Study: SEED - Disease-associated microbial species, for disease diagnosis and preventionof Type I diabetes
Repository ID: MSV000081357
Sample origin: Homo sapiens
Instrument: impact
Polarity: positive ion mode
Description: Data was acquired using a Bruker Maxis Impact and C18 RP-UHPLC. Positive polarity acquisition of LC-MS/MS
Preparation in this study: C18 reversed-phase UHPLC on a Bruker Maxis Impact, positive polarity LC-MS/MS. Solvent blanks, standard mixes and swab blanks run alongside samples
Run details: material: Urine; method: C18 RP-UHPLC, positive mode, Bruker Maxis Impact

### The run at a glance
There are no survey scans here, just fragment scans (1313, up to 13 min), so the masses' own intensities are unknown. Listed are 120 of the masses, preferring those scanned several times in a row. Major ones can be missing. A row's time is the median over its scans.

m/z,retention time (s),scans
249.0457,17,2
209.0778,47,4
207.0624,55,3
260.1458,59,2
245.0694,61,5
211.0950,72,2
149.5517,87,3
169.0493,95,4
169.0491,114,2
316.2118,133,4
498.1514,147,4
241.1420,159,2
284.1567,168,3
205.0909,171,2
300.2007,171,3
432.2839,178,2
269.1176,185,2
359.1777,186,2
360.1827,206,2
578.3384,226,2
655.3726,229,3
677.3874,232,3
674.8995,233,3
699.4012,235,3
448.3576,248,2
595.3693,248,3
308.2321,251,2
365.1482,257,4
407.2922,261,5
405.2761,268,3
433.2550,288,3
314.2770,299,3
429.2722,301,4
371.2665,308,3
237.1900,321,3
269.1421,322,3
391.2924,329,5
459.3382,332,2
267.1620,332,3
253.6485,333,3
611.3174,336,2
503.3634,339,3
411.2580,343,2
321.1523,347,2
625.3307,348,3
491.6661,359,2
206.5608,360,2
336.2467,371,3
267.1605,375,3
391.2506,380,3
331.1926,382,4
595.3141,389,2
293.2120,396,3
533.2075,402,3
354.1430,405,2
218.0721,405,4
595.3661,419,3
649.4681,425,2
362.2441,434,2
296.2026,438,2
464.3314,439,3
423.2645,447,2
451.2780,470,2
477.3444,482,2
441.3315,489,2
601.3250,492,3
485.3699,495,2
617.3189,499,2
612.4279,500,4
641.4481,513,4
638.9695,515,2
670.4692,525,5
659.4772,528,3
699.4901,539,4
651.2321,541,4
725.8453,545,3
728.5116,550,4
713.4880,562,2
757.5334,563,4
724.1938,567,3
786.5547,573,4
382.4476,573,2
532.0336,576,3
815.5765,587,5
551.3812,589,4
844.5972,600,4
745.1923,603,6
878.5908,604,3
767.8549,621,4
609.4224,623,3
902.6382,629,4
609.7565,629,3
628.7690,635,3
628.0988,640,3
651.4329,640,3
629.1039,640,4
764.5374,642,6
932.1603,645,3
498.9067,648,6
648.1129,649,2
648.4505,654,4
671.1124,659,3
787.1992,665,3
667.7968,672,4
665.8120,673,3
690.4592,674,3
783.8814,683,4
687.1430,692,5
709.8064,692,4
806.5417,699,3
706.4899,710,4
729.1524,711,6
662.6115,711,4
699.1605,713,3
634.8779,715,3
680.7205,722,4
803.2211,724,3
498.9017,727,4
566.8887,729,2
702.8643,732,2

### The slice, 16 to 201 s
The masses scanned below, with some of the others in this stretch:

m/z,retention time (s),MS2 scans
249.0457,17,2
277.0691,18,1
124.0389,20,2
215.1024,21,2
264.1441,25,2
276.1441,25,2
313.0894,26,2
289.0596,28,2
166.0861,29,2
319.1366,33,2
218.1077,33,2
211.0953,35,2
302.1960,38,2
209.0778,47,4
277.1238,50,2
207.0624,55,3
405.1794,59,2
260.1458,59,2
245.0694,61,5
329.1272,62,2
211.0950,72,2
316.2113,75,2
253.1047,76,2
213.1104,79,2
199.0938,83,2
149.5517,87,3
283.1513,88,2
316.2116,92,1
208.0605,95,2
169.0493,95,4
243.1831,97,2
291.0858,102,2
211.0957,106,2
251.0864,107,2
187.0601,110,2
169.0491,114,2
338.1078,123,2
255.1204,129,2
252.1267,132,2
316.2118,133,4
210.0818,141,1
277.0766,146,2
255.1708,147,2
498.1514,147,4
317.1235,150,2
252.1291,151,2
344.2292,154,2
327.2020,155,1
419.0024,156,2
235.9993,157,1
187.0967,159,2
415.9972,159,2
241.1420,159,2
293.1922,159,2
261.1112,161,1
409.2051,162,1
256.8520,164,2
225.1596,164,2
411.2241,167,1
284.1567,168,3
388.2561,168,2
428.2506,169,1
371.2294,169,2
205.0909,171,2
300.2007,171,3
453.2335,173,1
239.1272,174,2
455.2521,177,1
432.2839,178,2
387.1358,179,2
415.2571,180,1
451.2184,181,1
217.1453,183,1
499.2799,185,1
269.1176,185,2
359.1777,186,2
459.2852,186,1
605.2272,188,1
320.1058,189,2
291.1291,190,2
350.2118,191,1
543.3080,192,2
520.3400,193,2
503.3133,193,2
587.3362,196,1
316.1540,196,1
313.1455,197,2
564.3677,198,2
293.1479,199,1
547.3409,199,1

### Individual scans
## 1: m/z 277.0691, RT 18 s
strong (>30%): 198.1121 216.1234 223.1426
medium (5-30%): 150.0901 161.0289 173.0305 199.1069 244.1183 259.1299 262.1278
Unknown.

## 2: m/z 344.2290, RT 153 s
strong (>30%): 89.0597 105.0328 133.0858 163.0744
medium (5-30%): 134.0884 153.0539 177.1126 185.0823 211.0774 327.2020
Likely heptaethylene glycol, OCCOCCOCCOCCOCCOCCOCCO (C14H30O8, [M+NH4]+). Confidence 0.89.
Peak formulas, by exact mass:
327.2020 C14H31O8+
185.0823 C9H13O4+
177.1126 C8H17O4+ (*CCOCCOCCOCCO)
163.0744 C10H11O2+
153.0539 C8H9O3+
133.0858 C6H13O3+ (*CCOCCOCCO)
105.0328 C7H5O+
89.0597 C4H9O2+ (*CCOCCO)
Chance of each structure for C14H30O8 [M+NH4]+:
heptaethylene glycol, OCCOCCOCCOCCOCCOCCOCCO, p=0.89
none of these, p=0.11

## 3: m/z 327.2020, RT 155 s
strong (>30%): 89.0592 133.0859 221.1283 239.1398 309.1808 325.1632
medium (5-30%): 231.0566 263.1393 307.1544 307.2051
Appears at about the same time as scan 2, and together they fit one molecule, C14H30O8, as [M+NH4]+ there and [M+H]+ here. [M+H]+ of C14H30O8; best candidate, uncertain: heptaethylene glycol, OCCOCCOCCOCCOCCOCCOCCO. Some main peaks are unassigned, so the spectrum may be mixed.

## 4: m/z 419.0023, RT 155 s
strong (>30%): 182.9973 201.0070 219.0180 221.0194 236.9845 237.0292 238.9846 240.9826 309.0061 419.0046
Ion formula probably C12H19Cl3NaO8+. A better scan would help confirm this. Confidence 0.65.
Peak formulas, by exact mass:
419.0046 C12H19Cl3NaO8+ (precursor)
309.0061 C9H16Cl3O5+
240.9826 C11H7Cl2O2+
238.9846 C6H10Cl2NaO4+
Chance of each structure for C12H19Cl3O8 [M+Na]+:
Sucralose, OCC1OC(OC2(CCl)OC(CCl)C(O)C2O)C(O)C(O)C1Cl, p=0.26
OCC1(OC2OC(CCl)C(Cl)C(O)C2O)OC(CCl)C(O)C1O, p=0.08
OCC1OC(CCl)(OC2OC(CCl)C(Cl)C(O)C2O)C(O)C1O, p=0.06
OC1C(CCl)OC(OC2(CCl)OC(CCl)C(O)C2O)C(O)C1O, p=0.06
CC1(OC2OC(CO)C(Cl)C(O)C2O)OC(C(Cl)Cl)C(O)C1O, p=0.03
none of these, p=0.51

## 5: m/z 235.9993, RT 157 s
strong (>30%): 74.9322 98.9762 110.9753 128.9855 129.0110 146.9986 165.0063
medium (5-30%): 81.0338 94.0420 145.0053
Likely calcium adduct ion: CaC6H11NO4Cl+. Confidence 0.68.

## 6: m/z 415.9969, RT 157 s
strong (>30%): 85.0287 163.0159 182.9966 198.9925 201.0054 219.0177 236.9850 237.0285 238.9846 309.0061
Likely metal adduct ion. Confidence 0.57.

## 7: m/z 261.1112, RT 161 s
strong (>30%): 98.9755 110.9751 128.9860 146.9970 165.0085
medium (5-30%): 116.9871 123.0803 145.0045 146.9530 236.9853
Likely calcium adduct ion: CaC7H22N2O4Na+. Confidence 0.60.

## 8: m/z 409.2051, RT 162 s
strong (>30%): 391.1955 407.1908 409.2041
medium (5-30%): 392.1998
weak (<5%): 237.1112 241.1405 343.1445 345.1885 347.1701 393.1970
Mass differences fit H2O to 391.1955. Ranked ion formulas (unconfirmed): C23H26FN4O2+, score 0.67. If right, neutral C23H25FN4O2, [M+H]+. Under C23H26FN4O2+: fragments: 391.1955 C23H24FN4O+, 347.1701 C21H20FN4+, 237.1112 C14H13N4+.

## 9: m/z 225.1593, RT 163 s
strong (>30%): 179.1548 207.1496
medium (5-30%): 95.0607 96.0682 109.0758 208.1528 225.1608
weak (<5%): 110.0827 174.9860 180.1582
[M+H]+ of C12H20N2O2; best candidate, uncertain: 8-(1-methylimidazol-2-yl)octanoic acid, Cn1ccnc1CCCCCCCC(=O)O. Confidence 0.50. Likely class: Fatty Acyls.
Peak formulas, by exact mass:
225.1608 C12H21N2O2+ (precursor)
207.1496 C12H19N2O+
179.1548 C11H19N2+
109.0758 C6H9N2+
95.0607 C5H7N2+
Chance of each structure for C12H20N2O2 [M+H]+:
8-(1-methylimidazol-2-yl)octanoic acid, Cn1ccnc1CCCCCCCC(=O)O, p=0.50
none of these, p=0.50

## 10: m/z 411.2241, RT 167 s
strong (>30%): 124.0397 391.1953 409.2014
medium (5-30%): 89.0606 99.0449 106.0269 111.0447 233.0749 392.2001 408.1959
Ion formula probably C18H35O10+. This ion alone may not settle the call.

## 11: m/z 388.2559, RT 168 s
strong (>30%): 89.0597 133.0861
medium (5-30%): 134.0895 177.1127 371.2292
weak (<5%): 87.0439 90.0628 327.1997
Likely Octaethylene glycol, OCCOCCOCCOCCOCCOCCOCCOCCO (C16H34O9, [M+NH4]+). Confidence 0.88.
Peak formulas, by exact mass:
371.2292 C16H35O9+
177.1127 C8H17O4+ (*CCOCCOCCOCCO)
133.0861 C6H13O3+ (*CCOCCOCCO)
89.0597 C4H9O2+ (*CCOCCO)
Chance of each structure for C16H34O9 [M+NH4]+:
Octaethylene glycol, OCCOCCOCCOCCOCCOCCOCCOCCO, p=0.88
none of these, p=0.12

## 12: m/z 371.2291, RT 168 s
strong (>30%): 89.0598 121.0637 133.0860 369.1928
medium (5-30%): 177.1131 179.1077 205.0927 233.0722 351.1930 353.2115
Elutes with scan 11, and together they fit one molecule, C16H34O9, as [M+NH4]+ there and [M+H]+ here. [M+H]+ of C16H34O9; best candidate, uncertain: Octaethylene glycol, OCCOCCOCCOCCOCCOCCOCCOCCO. A better scan would help confirm this. Confidence 0.64.
Peak formulas, by exact mass:
179.1077 C11H15O2+
177.1131 C8H17O4+
133.0860 C6H13O3+
121.0637 C8H9O+
89.0598 C4H9O2+
Chance of each structure for C16H34O9 [M+H]+:
Octaethylene glycol, OCCOCCOCCOCCOCCOCCOCCOCCO, p=0.64
none of these, p=0.36

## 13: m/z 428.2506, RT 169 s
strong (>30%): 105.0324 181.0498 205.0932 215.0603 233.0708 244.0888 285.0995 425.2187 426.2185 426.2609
The ion is C18H38NO10+. A better scan would help confirm this. Some main peaks are unassigned, so the spectrum may be mixed.

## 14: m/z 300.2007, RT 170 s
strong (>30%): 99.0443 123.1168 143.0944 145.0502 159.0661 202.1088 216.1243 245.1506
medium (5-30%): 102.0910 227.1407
No annotation.

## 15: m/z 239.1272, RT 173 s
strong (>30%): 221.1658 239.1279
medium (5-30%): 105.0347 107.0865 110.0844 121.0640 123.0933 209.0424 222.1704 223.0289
Ion formula probably C13H19O4+. A better scan would help confirm this. Some main peaks are unassigned, so the spectrum may be mixed.

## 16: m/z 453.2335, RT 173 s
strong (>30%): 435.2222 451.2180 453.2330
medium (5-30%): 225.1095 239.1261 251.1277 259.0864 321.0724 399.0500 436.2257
Mass differences fit H2O to 435.2222. Ranked ion formulas (unconfirmed): C21H33N4O7+, score 0.18.

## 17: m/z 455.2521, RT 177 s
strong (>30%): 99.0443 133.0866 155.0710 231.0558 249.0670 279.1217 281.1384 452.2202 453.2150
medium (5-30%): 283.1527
Ion formula probably C20H39O11+. A better scan would help confirm this. Some main peaks are unassigned, so the spectrum may be mixed.

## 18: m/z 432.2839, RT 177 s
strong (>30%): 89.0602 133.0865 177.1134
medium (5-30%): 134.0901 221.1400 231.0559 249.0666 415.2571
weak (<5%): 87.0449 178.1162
Likely Nonaethylene glycol, OCCOCCOCCOCCOCCOCCOCCOCCOCCO (C18H38O10, [M+NH4]+). Confidence 0.86.
Peak formulas, by exact mass:
415.2571 C18H39O10+
221.1400 C10H21O5+ (*CCOCCOCCOCCOCCO)
177.1134 C8H17O4+ (*CCOCCOCCOCCO)
133.0865 C6H13O3+ (*CCOCCOCCO)
89.0602 C4H9O2+ (*CCOCCO)
87.0449 C4H7O2+
Chance of each structure for C18H38O10 [M+NH4]+:
Nonaethylene glycol, OCCOCCOCCOCCOCCOCCOCCOCCOCCO, p=0.86
none of these, p=0.14

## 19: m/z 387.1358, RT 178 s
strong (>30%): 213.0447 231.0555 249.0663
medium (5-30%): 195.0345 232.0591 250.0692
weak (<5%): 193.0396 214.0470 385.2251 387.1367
Likely metal adduct ion. Confidence 0.60.

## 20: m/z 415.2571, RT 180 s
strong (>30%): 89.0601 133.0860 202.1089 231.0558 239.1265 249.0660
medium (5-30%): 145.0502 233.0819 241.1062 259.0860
Comes out with scan 18, and the two masses fit one molecule, C18H38O10, as [M+NH4]+ there and [M+H]+ here. That would make the ion C18H39O10+.

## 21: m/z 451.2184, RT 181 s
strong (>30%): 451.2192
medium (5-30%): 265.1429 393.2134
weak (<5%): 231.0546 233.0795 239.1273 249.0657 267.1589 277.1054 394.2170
Ion formula probably C24H32N2NaO5+. Confidence 0.54.
Peak formulas, by exact mass:
451.2192 C24H32N2NaO5+ (precursor)
249.0657 C13H10N2NaO2+
Chance of each structure for C24H32N2O5 [M+Na]+:
Bedoradrine, CN(C)C(=O)COc1ccc2c(c1)CC(NCC(O)c1ccc(O)c(CCO)c1)CC2, p=0.10
none of these, p=0.90

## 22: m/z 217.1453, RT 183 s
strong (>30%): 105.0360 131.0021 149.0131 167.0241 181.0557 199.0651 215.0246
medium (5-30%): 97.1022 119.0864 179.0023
Ion formula probably C11H21O4+. Some main peaks are unassigned, so the spectrum may be mixed.

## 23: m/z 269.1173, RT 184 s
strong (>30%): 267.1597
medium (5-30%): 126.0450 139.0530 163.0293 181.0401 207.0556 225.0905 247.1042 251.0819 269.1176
Ion formula probably C15H18NaO3+. This ion alone may not settle the call. Some main peaks are unassigned, so the spectrum may be mixed.

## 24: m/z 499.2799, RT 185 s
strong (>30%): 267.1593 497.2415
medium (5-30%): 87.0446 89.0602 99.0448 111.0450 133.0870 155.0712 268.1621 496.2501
Fragments with one fitting formula: 89.0602 C4H9O2+, 87.0446 C4H7O2+. Possible markers: 89.0602 (polyethylene glycol unit).

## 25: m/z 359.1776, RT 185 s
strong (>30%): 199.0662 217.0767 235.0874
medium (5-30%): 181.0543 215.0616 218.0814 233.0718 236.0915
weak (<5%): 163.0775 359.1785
Ranked ion formulas (unconfirmed): C20H24FN2O3+, score 0.12.

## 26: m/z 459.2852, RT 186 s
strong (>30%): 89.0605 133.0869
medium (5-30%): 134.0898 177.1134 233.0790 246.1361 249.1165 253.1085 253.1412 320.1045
Likely decaethylene glycol, OCCOCCOCCOCCOCCOCCOCCOCCOCCOCCO (C20H42O11, [M+H]+). Confidence 0.83. Likely class: Organooxygen compounds.
Peak formulas, by exact mass:
233.0790 C13H13O4+
177.1134 C8H17O4+ (*CCOCCOCCOCCO)
133.0869 C6H13O3+ (*CCOCCOCCO)
89.0605 C4H9O2+ (*CCOCCO)
Chance of each structure for C20H42O11 [M+H]+:
decaethylene glycol, OCCOCCOCCOCCOCCOCCOCCOCCOCCOCCO, p=0.83
none of these, p=0.17

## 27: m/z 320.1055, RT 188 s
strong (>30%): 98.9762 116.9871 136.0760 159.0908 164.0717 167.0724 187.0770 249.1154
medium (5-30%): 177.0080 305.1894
Likely calcium adduct ion: CaC14H20N2O4+. Confidence 0.56.

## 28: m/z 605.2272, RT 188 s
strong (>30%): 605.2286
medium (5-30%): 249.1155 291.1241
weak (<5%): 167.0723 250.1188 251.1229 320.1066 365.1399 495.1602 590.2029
The ion is C28H38NaO13+.

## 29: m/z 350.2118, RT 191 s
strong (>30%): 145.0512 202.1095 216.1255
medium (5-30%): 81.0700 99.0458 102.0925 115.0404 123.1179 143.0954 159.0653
Fragments with one fitting formula: 123.1179 C9H15+, 99.0458 C5H7O2+. Ranked ion formulas (unconfirmed): C15H32N3O4S+, score 0.09.

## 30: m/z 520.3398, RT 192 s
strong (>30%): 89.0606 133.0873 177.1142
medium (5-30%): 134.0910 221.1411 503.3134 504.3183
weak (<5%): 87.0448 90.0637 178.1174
Likely undecaethylene glycol, OCCOCCOCCOCCOCCOCCOCCOCCOCCOCCOCCO (C22H46O12, [M+NH4]+). Confidence 0.85. Likely class: Organooxygen compounds.
Peak formulas, by exact mass:
177.1142 C8H17O4+ (*CCOCCOCCOCCO)
133.0873 C6H13O3+ (*CCOCCOCCO)
89.0606 C4H9O2+ (*CCOCCO)
87.0448 C4H7O2+
Chance of each structure for C22H46O12 [M+NH4]+:
undecaethylene glycol, OCCOCCOCCOCCOCCOCCOCCOCCOCCOCCOCCO, p=0.85
none of these, p=0.15

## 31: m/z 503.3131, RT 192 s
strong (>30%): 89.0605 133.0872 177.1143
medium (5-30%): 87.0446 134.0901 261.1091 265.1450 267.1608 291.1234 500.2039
Appears at about the same time as scan 30, and together they fit one molecule, C22H46O12, as [M+NH4]+ there and [M+H]+ here. undecaethylene glycol, OCCOCCOCCOCCOCCOCCOCCOCCOCCOCCOCCO; C22H46O12, [M+H]+. No standard was run. Confidence 0.91. Likely class: Organooxygen compounds.
Peak formulas, by exact mass:
267.1608 C15H23O4+
265.1450 C15H21O4+
177.1143 C8H17O4+ (*CCOCCOCCOCCO)
133.0872 C6H13O3+ (*CCOCCOCCO)
89.0605 C4H9O2+ (*CCOCCO)
87.0446 C4H7O2+
Chance of each structure for C22H46O12 [M+H]+:
undecaethylene glycol, OCCOCCOCCOCCOCCOCCOCCOCCOCCOCCOCCO, p=0.91
none of these, p=0.09

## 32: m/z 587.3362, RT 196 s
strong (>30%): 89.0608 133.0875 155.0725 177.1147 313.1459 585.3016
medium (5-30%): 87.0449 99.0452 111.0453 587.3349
Fragments with one fitting formula: 89.0608 C4H9O2+, 87.0449 C4H7O2+. Possible markers: 89.0608 (polyethylene glycol unit).

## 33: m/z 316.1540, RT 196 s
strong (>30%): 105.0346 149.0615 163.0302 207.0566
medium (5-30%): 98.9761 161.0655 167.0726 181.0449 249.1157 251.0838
[M+H]+ of C18H21NO4; best candidate, uncertain: Cephalotaxine, COC1=CC23CCCN2CCc2cc4c(cc2C3C1O)OCO4. Some main peaks are unassigned, so the spectrum may be mixed.

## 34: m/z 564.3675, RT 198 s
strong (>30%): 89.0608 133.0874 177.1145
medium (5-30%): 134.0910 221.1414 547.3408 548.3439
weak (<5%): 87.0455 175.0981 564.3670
Mass differences fit NH3 to 547.3408. Fragments with one fitting formula: 89.0608 C4H9O2+. Possible markers: 89.0608 (polyethylene glycol unit). Ranked ion formulas (unconfirmed): C30H50N3O7+, score 0.15; C27H54N3O7S+, score 0.09.

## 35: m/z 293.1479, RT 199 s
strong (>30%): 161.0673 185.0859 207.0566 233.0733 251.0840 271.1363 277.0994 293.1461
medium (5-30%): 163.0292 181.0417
Likely calcium adduct ion: CaC15H25O3+. Confidence 0.55.

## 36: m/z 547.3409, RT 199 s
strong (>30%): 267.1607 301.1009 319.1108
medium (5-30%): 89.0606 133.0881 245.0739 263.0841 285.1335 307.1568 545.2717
Fragments with one fitting formula: 89.0606 C4H9O2+. Possible markers: 89.0606 (polyethylene glycol unit). Ranked ion formulas (unconfirmed): C27H51N2O7S+, score 0.15.

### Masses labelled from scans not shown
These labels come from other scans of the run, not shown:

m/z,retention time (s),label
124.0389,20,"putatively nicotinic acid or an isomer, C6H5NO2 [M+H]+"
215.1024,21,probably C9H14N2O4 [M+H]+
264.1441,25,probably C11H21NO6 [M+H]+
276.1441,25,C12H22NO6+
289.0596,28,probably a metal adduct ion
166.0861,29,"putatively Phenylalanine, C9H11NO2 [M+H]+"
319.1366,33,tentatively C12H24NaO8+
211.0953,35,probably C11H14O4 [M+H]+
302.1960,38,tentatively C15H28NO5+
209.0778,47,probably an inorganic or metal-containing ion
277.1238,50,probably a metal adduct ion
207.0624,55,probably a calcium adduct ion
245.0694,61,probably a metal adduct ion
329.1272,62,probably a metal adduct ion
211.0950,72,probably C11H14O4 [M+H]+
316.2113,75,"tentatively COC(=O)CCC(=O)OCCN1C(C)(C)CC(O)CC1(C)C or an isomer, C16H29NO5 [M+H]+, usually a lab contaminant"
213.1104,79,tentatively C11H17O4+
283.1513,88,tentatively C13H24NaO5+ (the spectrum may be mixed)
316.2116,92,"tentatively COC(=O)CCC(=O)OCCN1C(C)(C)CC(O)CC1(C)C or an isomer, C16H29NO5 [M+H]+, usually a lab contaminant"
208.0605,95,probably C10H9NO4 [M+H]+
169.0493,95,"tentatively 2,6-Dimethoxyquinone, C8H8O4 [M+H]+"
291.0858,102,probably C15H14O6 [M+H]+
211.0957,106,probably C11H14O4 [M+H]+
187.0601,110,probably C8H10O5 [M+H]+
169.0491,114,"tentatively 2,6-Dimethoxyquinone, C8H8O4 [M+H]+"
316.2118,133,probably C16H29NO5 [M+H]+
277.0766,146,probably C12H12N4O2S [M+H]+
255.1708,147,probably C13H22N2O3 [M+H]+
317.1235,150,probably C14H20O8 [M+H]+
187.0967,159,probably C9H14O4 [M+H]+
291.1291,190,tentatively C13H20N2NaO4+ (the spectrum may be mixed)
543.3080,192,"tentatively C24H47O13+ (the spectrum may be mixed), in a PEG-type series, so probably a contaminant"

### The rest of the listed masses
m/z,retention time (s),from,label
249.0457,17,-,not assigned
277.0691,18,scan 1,not assigned
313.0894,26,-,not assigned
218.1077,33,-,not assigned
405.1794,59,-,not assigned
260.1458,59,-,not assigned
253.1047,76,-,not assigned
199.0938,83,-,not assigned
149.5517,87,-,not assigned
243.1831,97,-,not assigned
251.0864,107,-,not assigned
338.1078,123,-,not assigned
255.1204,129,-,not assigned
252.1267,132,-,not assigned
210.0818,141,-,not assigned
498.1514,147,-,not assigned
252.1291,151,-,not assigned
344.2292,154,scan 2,"likely heptaethylene glycol, C14H30O8 [M+NH4]+, usually a lab contaminant"
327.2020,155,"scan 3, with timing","probably [M+H]+ of the molecule that gives 344.2292 (likely heptaethylene glycol), usually a lab contaminant"
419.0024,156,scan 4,tentatively C12H19Cl3NaO8+
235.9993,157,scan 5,probably a calcium adduct ion
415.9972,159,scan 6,probably a metal adduct ion
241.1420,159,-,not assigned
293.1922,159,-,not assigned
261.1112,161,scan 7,probably a calcium adduct ion
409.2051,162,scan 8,not assigned
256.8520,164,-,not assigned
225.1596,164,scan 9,"tentatively 8-(1-methylimidazol-2-yl)octanoic acid, C12H20N2O2 [M+H]+"
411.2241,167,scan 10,"tentatively C18H35O10+, in a PEG-type series, so probably a contaminant"
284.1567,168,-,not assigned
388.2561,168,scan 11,"likely Octaethylene glycol, C16H34O9 [M+NH4]+, usually a lab contaminant"
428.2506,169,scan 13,probably C18H38NO10+ (the spectrum may be mixed)
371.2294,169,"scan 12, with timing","probably [M+H]+ of the molecule that gives 388.2561 (likely Octaethylene glycol), usually a lab contaminant"
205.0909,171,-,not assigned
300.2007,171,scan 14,not assigned
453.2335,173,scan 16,not assigned
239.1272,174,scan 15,tentatively C13H19O4+ (the spectrum may be mixed)
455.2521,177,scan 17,"tentatively C20H39O11+ (the spectrum may be mixed), in a PEG-type series, so probably a contaminant"
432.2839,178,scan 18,"likely Nonaethylene glycol, C18H38O10 [M+NH4]+, usually a lab contaminant"
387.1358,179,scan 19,probably a metal adduct ion
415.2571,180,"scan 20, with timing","probably [M+H]+ of the molecule that gives 432.2839 (likely Nonaethylene glycol), usually a lab contaminant"
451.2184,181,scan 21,tentatively C24H32N2NaO5+
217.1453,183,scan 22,tentatively C11H21O4+ (the spectrum may be mixed)
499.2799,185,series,"likely a PEG-type polymer or detergent, in a series with steps of C2H4O"
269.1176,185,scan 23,tentatively C15H18NaO3+ (the spectrum may be mixed)
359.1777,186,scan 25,not assigned
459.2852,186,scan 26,"likely decaethylene glycol, C20H42O11 [M+H]+, usually a lab contaminant"
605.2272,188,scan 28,probably C28H38NaO13+
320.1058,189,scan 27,probably a calcium adduct ion
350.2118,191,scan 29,not assigned
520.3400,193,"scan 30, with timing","probably [M+NH4]+ of the molecule that gives 503.3133 (undecaethylene glycol), usually a lab contaminant"
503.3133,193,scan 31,"undecaethylene glycol, C22H46O12 [M+H]+, usually a lab contaminant"
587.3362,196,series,"likely a PEG-type polymer or detergent, in a series with steps of C2H4O"
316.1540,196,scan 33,"tentatively Cephalotaxine, C18H21NO4 [M+H]+ (the spectrum may be mixed), though it lies in a PEG-type series"
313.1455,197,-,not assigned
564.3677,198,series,"likely a PEG-type polymer or detergent, in a series with steps of C2H4O"
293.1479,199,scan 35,probably a calcium adduct ion
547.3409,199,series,"likely a PEG-type polymer or detergent, in a series with steps of C2H4O"

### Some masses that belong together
- At 154 s, 2 masses probably come from one molecule, likely heptaethylene glycol (C14H30O8), usually a lab contaminant: 344.2292 [M+NH4]+ and 327.2020 [M+H]+.
- At 168 s, 2 masses probably come from one molecule, likely Octaethylene glycol (C16H34O9), usually a lab contaminant: 388.2561 [M+NH4]+ and 371.2294 [M+H]+.
- At 178 s, 2 masses probably come from one molecule, likely Nonaethylene glycol (C18H38O10), usually a lab contaminant: 432.2839 [M+NH4]+ and 415.2571 [M+H]+.
- At 193 s, 2 masses probably come from one molecule, undecaethylene glycol (C22H46O12), usually a lab contaminant: 503.3133 [M+H]+ and 520.3400 [M+NH4]+.